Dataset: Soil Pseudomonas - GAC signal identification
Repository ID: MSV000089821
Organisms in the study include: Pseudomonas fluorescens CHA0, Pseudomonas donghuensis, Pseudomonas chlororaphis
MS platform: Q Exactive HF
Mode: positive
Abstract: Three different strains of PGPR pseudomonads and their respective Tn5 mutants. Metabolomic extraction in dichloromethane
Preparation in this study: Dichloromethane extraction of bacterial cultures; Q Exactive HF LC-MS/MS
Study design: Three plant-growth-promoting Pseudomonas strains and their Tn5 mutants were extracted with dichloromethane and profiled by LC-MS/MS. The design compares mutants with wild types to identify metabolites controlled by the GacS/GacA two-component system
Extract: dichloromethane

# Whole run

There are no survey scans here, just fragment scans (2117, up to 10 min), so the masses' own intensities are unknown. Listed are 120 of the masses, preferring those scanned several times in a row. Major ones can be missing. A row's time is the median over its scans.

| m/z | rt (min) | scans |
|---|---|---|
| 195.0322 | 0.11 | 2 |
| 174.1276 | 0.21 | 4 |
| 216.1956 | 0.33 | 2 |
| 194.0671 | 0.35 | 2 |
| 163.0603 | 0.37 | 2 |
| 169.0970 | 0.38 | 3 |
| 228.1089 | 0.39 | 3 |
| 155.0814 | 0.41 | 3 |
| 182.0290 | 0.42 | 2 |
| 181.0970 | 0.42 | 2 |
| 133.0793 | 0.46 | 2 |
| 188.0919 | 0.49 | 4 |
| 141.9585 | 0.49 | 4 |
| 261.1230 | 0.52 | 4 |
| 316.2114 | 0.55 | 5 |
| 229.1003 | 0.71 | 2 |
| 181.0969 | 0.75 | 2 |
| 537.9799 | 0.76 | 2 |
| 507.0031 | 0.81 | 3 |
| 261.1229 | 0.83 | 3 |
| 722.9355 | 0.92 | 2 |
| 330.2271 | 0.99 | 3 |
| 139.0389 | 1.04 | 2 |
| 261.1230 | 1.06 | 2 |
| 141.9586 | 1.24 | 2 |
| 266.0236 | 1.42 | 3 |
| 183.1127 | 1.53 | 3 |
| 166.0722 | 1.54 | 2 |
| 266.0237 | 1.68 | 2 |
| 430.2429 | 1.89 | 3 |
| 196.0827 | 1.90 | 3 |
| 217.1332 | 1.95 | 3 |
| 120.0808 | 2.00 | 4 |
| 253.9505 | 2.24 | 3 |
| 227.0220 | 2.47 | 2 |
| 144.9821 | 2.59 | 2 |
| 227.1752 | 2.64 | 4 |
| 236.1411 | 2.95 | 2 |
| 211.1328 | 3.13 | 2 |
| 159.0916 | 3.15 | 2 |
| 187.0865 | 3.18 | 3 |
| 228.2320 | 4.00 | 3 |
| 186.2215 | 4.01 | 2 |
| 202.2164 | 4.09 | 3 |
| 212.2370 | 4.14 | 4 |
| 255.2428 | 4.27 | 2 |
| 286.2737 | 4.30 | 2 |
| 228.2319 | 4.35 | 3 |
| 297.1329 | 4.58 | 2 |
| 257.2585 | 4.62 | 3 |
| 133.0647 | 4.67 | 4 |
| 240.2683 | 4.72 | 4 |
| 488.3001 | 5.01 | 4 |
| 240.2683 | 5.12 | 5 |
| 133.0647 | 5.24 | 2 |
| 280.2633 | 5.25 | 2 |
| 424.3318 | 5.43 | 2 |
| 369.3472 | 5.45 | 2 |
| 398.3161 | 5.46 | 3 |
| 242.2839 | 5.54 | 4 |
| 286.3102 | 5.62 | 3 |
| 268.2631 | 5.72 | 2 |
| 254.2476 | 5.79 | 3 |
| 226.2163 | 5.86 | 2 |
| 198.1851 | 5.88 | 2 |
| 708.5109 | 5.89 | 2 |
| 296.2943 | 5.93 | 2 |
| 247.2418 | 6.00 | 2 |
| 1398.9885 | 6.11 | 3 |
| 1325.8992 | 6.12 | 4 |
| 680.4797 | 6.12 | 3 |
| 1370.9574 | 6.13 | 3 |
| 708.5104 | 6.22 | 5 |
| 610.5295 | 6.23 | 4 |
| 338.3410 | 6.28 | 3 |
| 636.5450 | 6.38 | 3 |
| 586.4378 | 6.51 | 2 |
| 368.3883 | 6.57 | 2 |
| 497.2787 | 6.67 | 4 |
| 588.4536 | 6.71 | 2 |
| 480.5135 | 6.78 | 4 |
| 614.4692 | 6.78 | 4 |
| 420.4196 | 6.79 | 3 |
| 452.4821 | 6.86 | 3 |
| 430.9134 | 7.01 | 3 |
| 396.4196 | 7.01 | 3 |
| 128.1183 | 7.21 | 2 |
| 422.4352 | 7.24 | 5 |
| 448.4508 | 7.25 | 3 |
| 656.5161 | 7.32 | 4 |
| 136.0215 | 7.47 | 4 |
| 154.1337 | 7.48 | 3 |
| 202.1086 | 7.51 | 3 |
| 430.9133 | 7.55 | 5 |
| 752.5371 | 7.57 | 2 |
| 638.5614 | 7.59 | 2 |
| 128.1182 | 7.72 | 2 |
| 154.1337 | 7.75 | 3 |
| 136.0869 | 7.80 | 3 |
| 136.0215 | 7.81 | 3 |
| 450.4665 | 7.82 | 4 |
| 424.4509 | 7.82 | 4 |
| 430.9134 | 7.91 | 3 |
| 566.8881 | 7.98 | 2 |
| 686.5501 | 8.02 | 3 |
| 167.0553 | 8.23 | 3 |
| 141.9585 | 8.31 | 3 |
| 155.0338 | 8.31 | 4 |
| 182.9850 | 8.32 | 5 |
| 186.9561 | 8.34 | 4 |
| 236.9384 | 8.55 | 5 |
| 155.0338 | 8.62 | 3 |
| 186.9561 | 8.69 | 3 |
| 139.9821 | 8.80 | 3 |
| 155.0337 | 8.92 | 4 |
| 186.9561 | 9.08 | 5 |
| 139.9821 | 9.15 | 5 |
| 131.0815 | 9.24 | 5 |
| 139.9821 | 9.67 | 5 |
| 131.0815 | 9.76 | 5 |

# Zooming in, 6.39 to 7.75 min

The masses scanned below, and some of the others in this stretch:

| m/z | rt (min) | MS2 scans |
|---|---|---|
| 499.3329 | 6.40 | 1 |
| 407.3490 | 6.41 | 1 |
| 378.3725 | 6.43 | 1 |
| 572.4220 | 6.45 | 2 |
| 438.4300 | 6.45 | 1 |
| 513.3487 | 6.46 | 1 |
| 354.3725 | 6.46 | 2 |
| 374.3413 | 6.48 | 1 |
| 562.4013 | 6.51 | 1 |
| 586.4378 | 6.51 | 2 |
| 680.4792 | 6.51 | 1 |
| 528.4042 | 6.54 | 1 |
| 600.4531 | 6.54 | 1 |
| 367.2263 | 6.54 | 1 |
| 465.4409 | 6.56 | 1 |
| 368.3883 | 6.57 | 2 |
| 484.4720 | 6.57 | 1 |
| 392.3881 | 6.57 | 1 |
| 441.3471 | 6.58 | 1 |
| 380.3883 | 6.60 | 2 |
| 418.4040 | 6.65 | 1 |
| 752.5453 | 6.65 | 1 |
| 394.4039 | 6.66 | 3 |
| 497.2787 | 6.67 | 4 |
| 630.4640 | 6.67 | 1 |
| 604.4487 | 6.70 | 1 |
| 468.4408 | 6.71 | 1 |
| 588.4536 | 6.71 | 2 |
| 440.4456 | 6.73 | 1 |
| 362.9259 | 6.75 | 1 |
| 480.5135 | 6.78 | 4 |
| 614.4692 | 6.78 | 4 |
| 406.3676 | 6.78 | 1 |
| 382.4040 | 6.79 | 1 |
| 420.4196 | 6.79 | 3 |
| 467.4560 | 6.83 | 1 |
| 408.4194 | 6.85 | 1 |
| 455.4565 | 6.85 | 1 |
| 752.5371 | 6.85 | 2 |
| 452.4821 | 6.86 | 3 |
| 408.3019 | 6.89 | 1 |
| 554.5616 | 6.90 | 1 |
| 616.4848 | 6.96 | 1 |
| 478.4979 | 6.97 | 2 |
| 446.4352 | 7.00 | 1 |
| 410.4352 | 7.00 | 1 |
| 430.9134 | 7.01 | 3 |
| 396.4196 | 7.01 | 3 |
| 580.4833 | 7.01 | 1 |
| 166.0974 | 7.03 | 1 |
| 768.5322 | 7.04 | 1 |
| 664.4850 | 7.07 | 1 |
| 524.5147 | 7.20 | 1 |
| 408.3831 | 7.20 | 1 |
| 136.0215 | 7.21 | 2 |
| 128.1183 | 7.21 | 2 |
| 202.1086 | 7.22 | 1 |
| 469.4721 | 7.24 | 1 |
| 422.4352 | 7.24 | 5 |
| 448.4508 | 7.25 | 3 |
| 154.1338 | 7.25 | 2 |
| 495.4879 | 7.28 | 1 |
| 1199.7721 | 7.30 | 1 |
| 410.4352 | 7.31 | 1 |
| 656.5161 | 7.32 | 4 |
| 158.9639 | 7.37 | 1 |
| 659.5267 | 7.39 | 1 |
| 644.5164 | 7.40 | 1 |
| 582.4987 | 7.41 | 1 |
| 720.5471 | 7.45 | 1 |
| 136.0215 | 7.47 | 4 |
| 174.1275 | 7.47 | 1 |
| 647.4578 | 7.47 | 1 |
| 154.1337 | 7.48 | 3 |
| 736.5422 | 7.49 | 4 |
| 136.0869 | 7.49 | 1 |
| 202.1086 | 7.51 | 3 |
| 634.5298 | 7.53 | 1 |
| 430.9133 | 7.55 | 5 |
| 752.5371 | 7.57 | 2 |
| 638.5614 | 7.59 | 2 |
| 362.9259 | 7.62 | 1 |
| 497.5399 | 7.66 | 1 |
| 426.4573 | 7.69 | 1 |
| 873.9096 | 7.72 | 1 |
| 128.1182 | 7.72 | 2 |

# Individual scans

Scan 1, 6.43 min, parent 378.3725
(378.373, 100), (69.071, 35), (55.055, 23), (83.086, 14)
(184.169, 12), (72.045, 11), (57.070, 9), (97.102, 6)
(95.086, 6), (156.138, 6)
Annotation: C25H48NO+; most likely C25H47NO as [M+H]+. No structure assigned. Estimated probability 0.71.
Peak assignments: 55.055: C4H7+; 57.070: C4H9+; 69.071: C5H9+; 72.045: C3H6NO+; 83.086: C6H11+; 95.086: C7H11+; 97.102: C7H13+; 156.138: C9H18NO+; 184.169: C11H22NO+; 378.373: C25H48NO+ (precursor)

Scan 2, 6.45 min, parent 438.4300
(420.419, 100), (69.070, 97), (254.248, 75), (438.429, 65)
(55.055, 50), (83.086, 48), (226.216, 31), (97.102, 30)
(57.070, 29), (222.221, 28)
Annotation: The ion is C28H56NO2+. Estimated probability 0.97.
Peak assignments: 55.055: C4H7+; 57.070: C4H9+; 69.070: C5H9+; 83.086: C6H11+; 97.102: C7H13+; 222.221: C15H28N+; 226.216: C14H28NO+; 254.248: C16H32NO+; 420.419: C28H54NO+; 438.429: C28H56NO2+ (precursor)

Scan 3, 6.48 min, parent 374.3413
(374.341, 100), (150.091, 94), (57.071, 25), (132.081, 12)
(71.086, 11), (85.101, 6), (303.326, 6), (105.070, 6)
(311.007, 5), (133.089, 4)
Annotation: C25H44NO+; most likely C25H43NO as [M+H]+. No structure assigned. Estimated probability 0.89. Class: Benzene and substituted derivatives.
Ranked candidates for C25H43NO [M+H]+: CCCCCCCCCCCCCCCCNC(=O)c1ccc(CC)cc1 (in silico) 10%; none of these 90%
Peak assignments: 57.071: C4H9+; 71.086: C5H11+; 85.101: C6H13+; 105.070: C8H9+; 132.081: C9H10N+; 150.091: C9H12NO+; 374.341: C25H44NO+ (precursor)

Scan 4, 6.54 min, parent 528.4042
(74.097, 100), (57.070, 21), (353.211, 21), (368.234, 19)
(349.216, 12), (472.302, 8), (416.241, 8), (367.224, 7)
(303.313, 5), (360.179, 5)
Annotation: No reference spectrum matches. Formula candidates: C33H54NO4+, score 0.11. By mass alone: 74.097 C4H12N+.

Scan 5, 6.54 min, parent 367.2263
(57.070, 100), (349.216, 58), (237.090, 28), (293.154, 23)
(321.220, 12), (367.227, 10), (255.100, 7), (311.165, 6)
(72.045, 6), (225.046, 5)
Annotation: The ion is C24H31O3+. Estimated probability 0.99.
Peak assignments: 57.070: C4H9+; 237.090: C16H13O2+; 293.154: C20H21O2+; 311.165: C20H23O3+; 349.216: C24H29O2+; 367.227: C24H31O3+ (precursor)

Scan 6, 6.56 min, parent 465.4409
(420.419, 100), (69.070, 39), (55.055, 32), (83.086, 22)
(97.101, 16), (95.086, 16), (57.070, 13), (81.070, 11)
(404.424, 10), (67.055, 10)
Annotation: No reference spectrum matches. No confident formula. Mass differences fit CH3NO to 420.419. By mass alone: 97.101 C7H13+, 95.086 C7H11+, 83.086 C6H11+, 81.070 C6H9+, 69.070 C5H9+, 67.055 C5H7+.

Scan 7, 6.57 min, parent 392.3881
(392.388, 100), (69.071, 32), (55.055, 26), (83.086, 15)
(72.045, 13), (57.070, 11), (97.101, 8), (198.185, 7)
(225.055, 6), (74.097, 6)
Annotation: Best ion formula, uncertain: C26H50NO+. Estimated probability 0.81.
Peak assignments: 55.055: C4H7+; 57.070: C4H9+; 69.071: C5H9+; 72.045: C3H6NO+; 74.097: C4H12N+; 83.086: C6H11+; 97.101: C7H13+; 198.185: C12H24NO+; 392.388: C26H50NO+ (precursor)

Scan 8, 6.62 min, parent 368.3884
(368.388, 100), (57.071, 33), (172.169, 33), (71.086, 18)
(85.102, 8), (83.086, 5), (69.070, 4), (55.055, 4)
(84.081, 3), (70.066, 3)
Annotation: C24H50NO+; most likely C24H49NO as [M+H]+. No structure assigned. Estimated probability 0.92.
Peak assignments: 55.055: C4H7+; 57.071: C4H9+; 69.070: C5H9+; 70.066: C4H8N+; 71.086: C5H11+; 83.086: C6H11+; 84.081: C5H10N+; 85.102: C6H13+; 172.169: C10H22NO+; 368.388: C24H50NO+ (precursor)

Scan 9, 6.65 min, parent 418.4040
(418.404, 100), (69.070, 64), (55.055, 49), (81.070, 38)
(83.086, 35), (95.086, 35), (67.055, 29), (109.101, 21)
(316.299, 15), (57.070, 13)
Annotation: The ion is C28H52NO+. Estimated probability 0.99.
Peak assignments: 55.055: C4H7+; 57.070: C4H9+; 67.055: C5H7+; 69.070: C5H9+; 81.070: C6H9+; 83.086: C6H11+; 95.086: C7H11+; 109.101: C8H13+; 316.299: C22H38N+; 418.404: C28H52NO+ (precursor)

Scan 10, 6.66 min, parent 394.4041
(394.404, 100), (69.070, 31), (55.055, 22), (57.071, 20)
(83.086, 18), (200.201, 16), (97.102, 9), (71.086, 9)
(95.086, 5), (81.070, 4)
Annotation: C26H52NO+; most likely C26H51NO as [M+H]+. No structure assigned. Estimated probability 0.73.
Peak assignments: 55.055: C4H7+; 57.071: C4H9+; 69.070: C5H9+; 71.086: C5H11+; 81.070: C6H9+; 83.086: C6H11+; 95.086: C7H11+; 97.102: C7H13+; 200.201: C12H26NO+; 394.404: C26H52NO+ (precursor)

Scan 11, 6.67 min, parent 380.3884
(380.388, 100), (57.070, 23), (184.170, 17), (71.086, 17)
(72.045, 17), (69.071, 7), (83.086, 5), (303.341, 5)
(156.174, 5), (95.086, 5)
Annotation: The ion is C25H50NO+. Estimated probability 1.00.
Peak assignments: 57.070: C4H9+; 69.071: C5H9+; 71.086: C5H11+; 72.045: C3H6NO+; 83.086: C6H11+; 95.086: C7H11+; 156.174: C10H22N+; 184.170: C11H22NO+; 380.388: C25H50NO+ (precursor)

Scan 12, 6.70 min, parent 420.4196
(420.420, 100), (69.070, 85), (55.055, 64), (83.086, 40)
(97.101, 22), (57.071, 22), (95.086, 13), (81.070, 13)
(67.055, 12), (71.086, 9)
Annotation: Best ion formula, uncertain: C28H54NO+. Estimated probability 0.59.
Peak assignments: 55.055: C4H7+; 57.071: C4H9+; 67.055: C5H7+; 69.070: C5H9+; 71.086: C5H11+; 81.070: C6H9+; 83.086: C6H11+; 95.086: C7H11+; 97.101: C7H13+; 420.420: C28H54NO+ (precursor)

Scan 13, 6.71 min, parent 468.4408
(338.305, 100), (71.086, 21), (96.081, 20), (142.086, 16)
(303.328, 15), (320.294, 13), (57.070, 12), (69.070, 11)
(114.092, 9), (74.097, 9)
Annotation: Best ion formula, uncertain: C29H58NO3+. Estimated probability 0.84.
Peak assignments: 57.070: C4H9+; 69.070: C5H9+; 71.086: C5H11+; 74.097: C4H12N+; 96.081: C6H10N+; 114.092: C6H12NO+; 142.086: C7H12NO2+; 338.305: C21H40NO2+

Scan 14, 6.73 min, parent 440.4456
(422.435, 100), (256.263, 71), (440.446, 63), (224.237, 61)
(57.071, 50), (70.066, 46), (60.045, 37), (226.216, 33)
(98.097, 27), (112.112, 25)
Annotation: The ion is C28H58NO2+. Estimated probability 0.97.
Peak assignments: 57.071: C4H9+; 60.045: C2H6NO+; 70.066: C4H8N+; 98.097: C6H12N+; 112.112: C7H14N+; 224.237: C15H30N+; 226.216: C14H28NO+; 256.263: C16H34NO+; 422.435: C28H56NO+; 440.446: C28H58NO2+ (precursor)

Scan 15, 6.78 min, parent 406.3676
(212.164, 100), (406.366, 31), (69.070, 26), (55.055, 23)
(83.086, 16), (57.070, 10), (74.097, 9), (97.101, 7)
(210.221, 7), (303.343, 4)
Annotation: Best ion formula, uncertain: C26H48NO2+. Estimated probability 0.84.
Peak assignments: 55.055: C4H7+; 57.070: C4H9+; 69.070: C5H9+; 74.097: C4H12N+; 83.086: C6H11+; 97.101: C7H13+; 210.221: C14H28N+; 212.164: C12H22NO2+; 406.366: C26H48NO2+ (precursor)

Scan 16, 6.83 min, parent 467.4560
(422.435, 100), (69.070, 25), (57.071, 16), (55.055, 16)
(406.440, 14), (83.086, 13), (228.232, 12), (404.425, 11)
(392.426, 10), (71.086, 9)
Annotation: The ion is C29H59N2O2+. Estimated probability 0.98.
Peak assignments: 55.055: C4H7+; 57.071: C4H9+; 69.070: C5H9+; 71.086: C5H11+; 83.086: C6H11+; 228.232: C14H30NO+; 392.426: C27H54N+; 404.425: C28H54N+; 406.440: C28H56N+; 422.435: C28H56NO+

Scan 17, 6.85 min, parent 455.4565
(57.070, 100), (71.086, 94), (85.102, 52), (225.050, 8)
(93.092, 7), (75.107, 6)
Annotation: Best ion formula, uncertain: C28H59N2O2+. Estimated probability 0.74.
Peak assignments: 57.070: C4H9+; 71.086: C5H11+; 85.102: C6H13+

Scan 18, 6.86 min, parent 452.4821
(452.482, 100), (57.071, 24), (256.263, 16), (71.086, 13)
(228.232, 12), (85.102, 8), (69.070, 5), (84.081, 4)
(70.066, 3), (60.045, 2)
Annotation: C30H62NO+; most likely C30H61NO as [M+H]+. No structure assigned. Estimated probability 0.92.
Ranked candidates for C30H61NO [M+H]+: N,N-di(tetradecyl)acetamide, CCCCCCCCCCCCCCN(CCCCCCCCCCCCCC)C(C)=O 7%; N-pentadecyl-N-tetradecylformamide, CCCCCCCCCCCCCCCN(C=O)CCCCCCCCCCCCCC 4%; N-tetradecylhexadecanamide, CCCCCCCCCCCCCCCC(=O)NCCCCCCCCCCCCCC 4%; none of these 85%
Peak assignments: 57.071: C4H9+; 60.045: C2H6NO+; 69.070: C5H9+; 70.066: C4H8N+; 71.086: C5H11+; 84.081: C5H10N+; 85.102: C6H13+; 228.232: C14H30NO+; 256.263: C16H34NO+; 452.482: C30H62NO+ (precursor)

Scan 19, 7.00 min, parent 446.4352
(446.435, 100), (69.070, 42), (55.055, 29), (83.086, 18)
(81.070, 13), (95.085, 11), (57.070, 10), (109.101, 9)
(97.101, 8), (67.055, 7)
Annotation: C30H56NO+; most likely C30H55NO as [M+H]+. No structure assigned. Estimated probability 0.71.
Peak assignments: 55.055: C4H7+; 57.070: C4H9+; 67.055: C5H7+; 69.070: C5H9+; 81.070: C6H9+; 83.086: C6H11+; 95.085: C7H11+; 97.101: C7H13+; 109.101: C8H13+; 446.435: C30H56NO+ (precursor)

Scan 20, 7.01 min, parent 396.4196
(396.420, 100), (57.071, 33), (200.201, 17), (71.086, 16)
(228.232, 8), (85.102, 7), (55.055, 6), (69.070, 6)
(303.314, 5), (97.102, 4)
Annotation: C26H54NO+; most likely C26H53NO as [M+H]+. No structure assigned. Estimated probability 0.93.
Peak assignments: 55.055: C4H7+; 57.071: C4H9+; 69.070: C5H9+; 71.086: C5H11+; 85.102: C6H13+; 97.102: C7H13+; 200.201: C12H26NO+; 228.232: C14H30NO+; 396.420: C26H54NO+ (precursor)

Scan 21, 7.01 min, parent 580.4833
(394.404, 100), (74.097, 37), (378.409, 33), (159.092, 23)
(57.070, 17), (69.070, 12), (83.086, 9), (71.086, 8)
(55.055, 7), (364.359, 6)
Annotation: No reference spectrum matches. Formula candidates: C37H62N3O2+, score 0.67. If C37H62N3O2+: fragment formulas: 394.404 C26H52NO+, 378.409 C26H52N+, 159.092 C10H11N2+, 83.086 C6H11+, 74.097 C4H12N+, 71.086 C5H11+, 69.070 C5H9+, 57.070 C4H9+, 55.055 C4H7+.

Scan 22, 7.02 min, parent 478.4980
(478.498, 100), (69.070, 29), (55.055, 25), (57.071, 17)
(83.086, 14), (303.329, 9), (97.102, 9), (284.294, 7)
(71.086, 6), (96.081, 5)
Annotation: The ion is C32H64NO+. Estimated probability 0.95.
Peak assignments: 55.055: C4H7+; 57.071: C4H9+; 69.070: C5H9+; 71.086: C5H11+; 83.086: C6H11+; 96.081: C6H10N+; 97.102: C7H13+; 284.294: C18H38NO+; 478.498: C32H64NO+ (precursor)

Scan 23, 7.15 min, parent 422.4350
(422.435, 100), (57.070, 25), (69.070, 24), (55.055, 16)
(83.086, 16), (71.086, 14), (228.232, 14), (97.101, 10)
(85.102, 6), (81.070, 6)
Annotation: The ion is C28H56NO+. Estimated probability 0.99.
Peak assignments: 55.055: C4H7+; 57.070: C4H9+; 69.070: C5H9+; 71.086: C5H11+; 81.070: C6H9+; 83.086: C6H11+; 85.102: C6H13+; 97.101: C7H13+; 228.232: C14H30NO+; 422.435: C28H56NO+ (precursor)

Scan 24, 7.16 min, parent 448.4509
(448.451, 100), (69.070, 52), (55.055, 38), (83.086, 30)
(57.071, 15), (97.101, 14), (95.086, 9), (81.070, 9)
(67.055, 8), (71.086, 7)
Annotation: Best ion formula, uncertain: C30H58NO+. Estimated probability 0.68.
Peak assignments: 55.055: C4H7+; 57.071: C4H9+; 67.055: C5H7+; 69.070: C5H9+; 71.086: C5H11+; 81.070: C6H9+; 83.086: C6H11+; 95.086: C7H11+; 97.101: C7H13+; 448.451: C30H58NO+ (precursor)

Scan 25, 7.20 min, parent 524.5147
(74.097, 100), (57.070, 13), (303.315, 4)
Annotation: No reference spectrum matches. Formula candidates: C32H66N3O2+, score 0.14. By mass alone: 74.097 C4H12N+.

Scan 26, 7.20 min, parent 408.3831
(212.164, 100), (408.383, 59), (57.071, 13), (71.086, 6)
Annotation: The ion is C26H50NO2+. Estimated probability 0.95.
Peak assignments: 57.071: C4H9+; 71.086: C5H11+; 212.164: C12H22NO2+; 408.383: C26H50NO2+ (precursor)

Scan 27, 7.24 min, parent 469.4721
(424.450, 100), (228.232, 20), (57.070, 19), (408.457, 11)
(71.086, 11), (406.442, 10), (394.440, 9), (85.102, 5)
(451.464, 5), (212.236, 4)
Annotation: C29H61N2O2+; most likely C29H60N2O2 as [M+H]+. No structure assigned. Estimated probability 0.94. Class: Carboxylic acids and derivatives.
Peak assignments: 57.070: C4H9+; 71.086: C5H11+; 85.102: C6H13+; 228.232: C14H30NO+; 394.440: C27H56N+; 408.457: C28H58N+; 424.450: C28H58NO+

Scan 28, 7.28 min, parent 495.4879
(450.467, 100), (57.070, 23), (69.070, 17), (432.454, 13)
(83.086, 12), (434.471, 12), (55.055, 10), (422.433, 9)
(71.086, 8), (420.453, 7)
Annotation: Best ion formula, uncertain: C31H63N2O2+. Estimated probability 0.61.
Peak assignments: 55.055: C4H7+; 57.070: C4H9+; 69.070: C5H9+; 71.086: C5H11+; 83.086: C6H11+; 450.467: C30H60NO+

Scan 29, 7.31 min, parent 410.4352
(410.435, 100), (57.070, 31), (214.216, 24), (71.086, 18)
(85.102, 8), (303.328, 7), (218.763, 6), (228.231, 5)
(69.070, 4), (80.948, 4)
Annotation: C27H56NO+; most likely C27H55NO as [M+H]+. No structure assigned. Estimated probability 0.90.
Peak assignments: 57.070: C4H9+; 69.070: C5H9+; 71.086: C5H11+; 85.102: C6H13+; 410.435: C27H56NO+ (precursor)

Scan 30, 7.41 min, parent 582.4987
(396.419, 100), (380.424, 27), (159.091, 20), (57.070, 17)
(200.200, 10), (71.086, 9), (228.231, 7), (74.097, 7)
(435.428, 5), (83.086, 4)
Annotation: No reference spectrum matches. No confident formula. By mass alone: 159.091 C10H11N2+, 74.097 C4H12N+, 71.086 C5H11+. Possible markers: 159.091 (tryptophan immonium).

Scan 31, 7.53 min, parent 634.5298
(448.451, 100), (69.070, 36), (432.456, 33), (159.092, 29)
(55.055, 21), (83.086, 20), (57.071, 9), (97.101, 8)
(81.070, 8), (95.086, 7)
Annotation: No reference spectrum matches. No confident formula. By mass alone: 159.092 C10H11N2+, 97.101 C7H13+, 95.086 C7H11+, 83.086 C6H11+, 81.070 C6H9+. Possible markers: 159.092 (tryptophan immonium).

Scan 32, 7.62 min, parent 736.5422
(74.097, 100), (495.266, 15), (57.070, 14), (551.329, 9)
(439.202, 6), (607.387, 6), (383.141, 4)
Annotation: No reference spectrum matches. Formula candidates: C46H75NO4P+, score 0.24. By mass alone: 74.097 C4H12N+.

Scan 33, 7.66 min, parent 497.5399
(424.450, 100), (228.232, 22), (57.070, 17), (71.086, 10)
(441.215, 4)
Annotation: Best ion formula, uncertain: C32H69N2O+. Estimated probability 0.54.
Peak assignments: 57.070: C4H9+; 71.086: C5H11+; 228.232: C14H30NO+; 424.450: C28H58NO+

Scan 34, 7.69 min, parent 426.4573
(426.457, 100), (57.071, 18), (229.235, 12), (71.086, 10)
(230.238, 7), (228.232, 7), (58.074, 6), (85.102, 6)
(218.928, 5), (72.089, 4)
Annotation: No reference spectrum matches. No confident formula. By mass alone: 71.086 C5H11+.

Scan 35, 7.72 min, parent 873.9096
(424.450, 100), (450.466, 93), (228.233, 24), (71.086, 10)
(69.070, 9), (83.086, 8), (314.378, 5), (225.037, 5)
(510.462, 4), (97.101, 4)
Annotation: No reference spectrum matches. No confident formula. By mass alone: 83.086 C6H11+, 71.086 C5H11+.

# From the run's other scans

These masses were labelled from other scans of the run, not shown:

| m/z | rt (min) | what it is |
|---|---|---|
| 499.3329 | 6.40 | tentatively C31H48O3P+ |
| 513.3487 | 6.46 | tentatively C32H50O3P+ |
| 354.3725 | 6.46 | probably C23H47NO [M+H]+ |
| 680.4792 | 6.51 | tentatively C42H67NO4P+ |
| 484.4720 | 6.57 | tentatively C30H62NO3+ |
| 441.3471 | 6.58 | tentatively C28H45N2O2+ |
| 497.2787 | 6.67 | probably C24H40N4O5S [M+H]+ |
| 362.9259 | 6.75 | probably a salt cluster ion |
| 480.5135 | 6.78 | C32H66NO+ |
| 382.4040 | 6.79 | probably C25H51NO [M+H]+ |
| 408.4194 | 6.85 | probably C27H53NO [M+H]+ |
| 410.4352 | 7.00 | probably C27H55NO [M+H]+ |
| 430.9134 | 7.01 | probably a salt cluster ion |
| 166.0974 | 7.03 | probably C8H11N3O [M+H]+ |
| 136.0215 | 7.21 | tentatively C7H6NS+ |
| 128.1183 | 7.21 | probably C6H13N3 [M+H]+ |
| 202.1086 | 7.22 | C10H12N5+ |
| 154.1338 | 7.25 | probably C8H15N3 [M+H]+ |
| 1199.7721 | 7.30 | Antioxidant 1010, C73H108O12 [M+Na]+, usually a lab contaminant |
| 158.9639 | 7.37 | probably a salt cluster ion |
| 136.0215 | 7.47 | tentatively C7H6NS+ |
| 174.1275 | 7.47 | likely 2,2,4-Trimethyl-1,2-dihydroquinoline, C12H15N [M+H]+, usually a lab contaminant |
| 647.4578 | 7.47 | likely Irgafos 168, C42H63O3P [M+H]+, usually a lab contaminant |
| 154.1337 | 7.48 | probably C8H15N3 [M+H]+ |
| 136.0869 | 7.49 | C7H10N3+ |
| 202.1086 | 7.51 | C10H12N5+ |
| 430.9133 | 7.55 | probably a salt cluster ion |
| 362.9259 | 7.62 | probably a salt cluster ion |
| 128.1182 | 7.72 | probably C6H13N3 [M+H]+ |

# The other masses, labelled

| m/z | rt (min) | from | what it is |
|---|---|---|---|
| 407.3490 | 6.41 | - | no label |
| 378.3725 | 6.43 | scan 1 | probably C25H47NO [M+H]+ |
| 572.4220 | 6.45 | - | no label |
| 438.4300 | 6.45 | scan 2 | C28H56NO2+ |
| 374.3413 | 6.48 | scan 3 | probably C25H43NO [M+H]+ |
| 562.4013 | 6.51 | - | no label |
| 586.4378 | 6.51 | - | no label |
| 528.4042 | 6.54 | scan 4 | no label |
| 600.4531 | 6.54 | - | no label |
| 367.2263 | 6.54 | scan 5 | C24H31O3+ |
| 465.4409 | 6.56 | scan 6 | no label |
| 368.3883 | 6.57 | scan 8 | probably C24H49NO [M+H]+ |
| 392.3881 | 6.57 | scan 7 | tentatively C26H50NO+ |
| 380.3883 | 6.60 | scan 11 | C25H50NO+ |
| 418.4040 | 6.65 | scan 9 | C28H52NO+ |
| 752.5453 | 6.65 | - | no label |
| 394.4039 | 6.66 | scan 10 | probably C26H51NO [M+H]+ |
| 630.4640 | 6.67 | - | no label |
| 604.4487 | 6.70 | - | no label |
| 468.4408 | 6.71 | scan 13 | tentatively C29H58NO3+ |
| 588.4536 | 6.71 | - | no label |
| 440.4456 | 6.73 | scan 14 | C28H58NO2+ |
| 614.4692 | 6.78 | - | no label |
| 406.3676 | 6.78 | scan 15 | tentatively C26H48NO2+ |
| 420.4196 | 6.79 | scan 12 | tentatively C28H54NO+ |
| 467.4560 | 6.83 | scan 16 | C29H59N2O2+ |
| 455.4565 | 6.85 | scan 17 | tentatively C28H59N2O2+ |
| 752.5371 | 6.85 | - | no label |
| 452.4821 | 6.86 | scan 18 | probably C30H61NO [M+H]+ |
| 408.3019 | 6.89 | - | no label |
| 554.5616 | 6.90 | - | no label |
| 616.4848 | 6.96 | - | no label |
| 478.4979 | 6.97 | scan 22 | C32H64NO+ |
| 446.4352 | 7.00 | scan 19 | probably C30H55NO [M+H]+ |
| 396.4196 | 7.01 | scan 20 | probably C26H53NO [M+H]+ |
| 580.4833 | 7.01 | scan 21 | no label |
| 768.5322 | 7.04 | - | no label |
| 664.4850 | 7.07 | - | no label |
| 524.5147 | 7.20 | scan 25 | no label |
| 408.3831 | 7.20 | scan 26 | C26H50NO2+ |
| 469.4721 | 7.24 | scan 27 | probably C29H60N2O2 [M+H]+ |
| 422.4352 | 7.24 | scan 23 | C28H56NO+ |
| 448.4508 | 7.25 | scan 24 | tentatively C30H58NO+ |
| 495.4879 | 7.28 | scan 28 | tentatively C31H63N2O2+ |
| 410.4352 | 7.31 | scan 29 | probably C27H55NO [M+H]+ |
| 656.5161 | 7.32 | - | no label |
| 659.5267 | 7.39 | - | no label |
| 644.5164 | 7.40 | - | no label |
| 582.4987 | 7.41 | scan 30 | no label |
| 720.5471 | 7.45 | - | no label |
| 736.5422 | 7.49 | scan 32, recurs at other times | no label (perhaps background, or a peak's tail) |
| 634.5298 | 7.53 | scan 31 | no label |
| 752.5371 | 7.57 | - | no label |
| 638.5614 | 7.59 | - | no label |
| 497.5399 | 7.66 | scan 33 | tentatively C32H69N2O+ |
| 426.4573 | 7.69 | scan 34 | no label |
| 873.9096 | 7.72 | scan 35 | no label |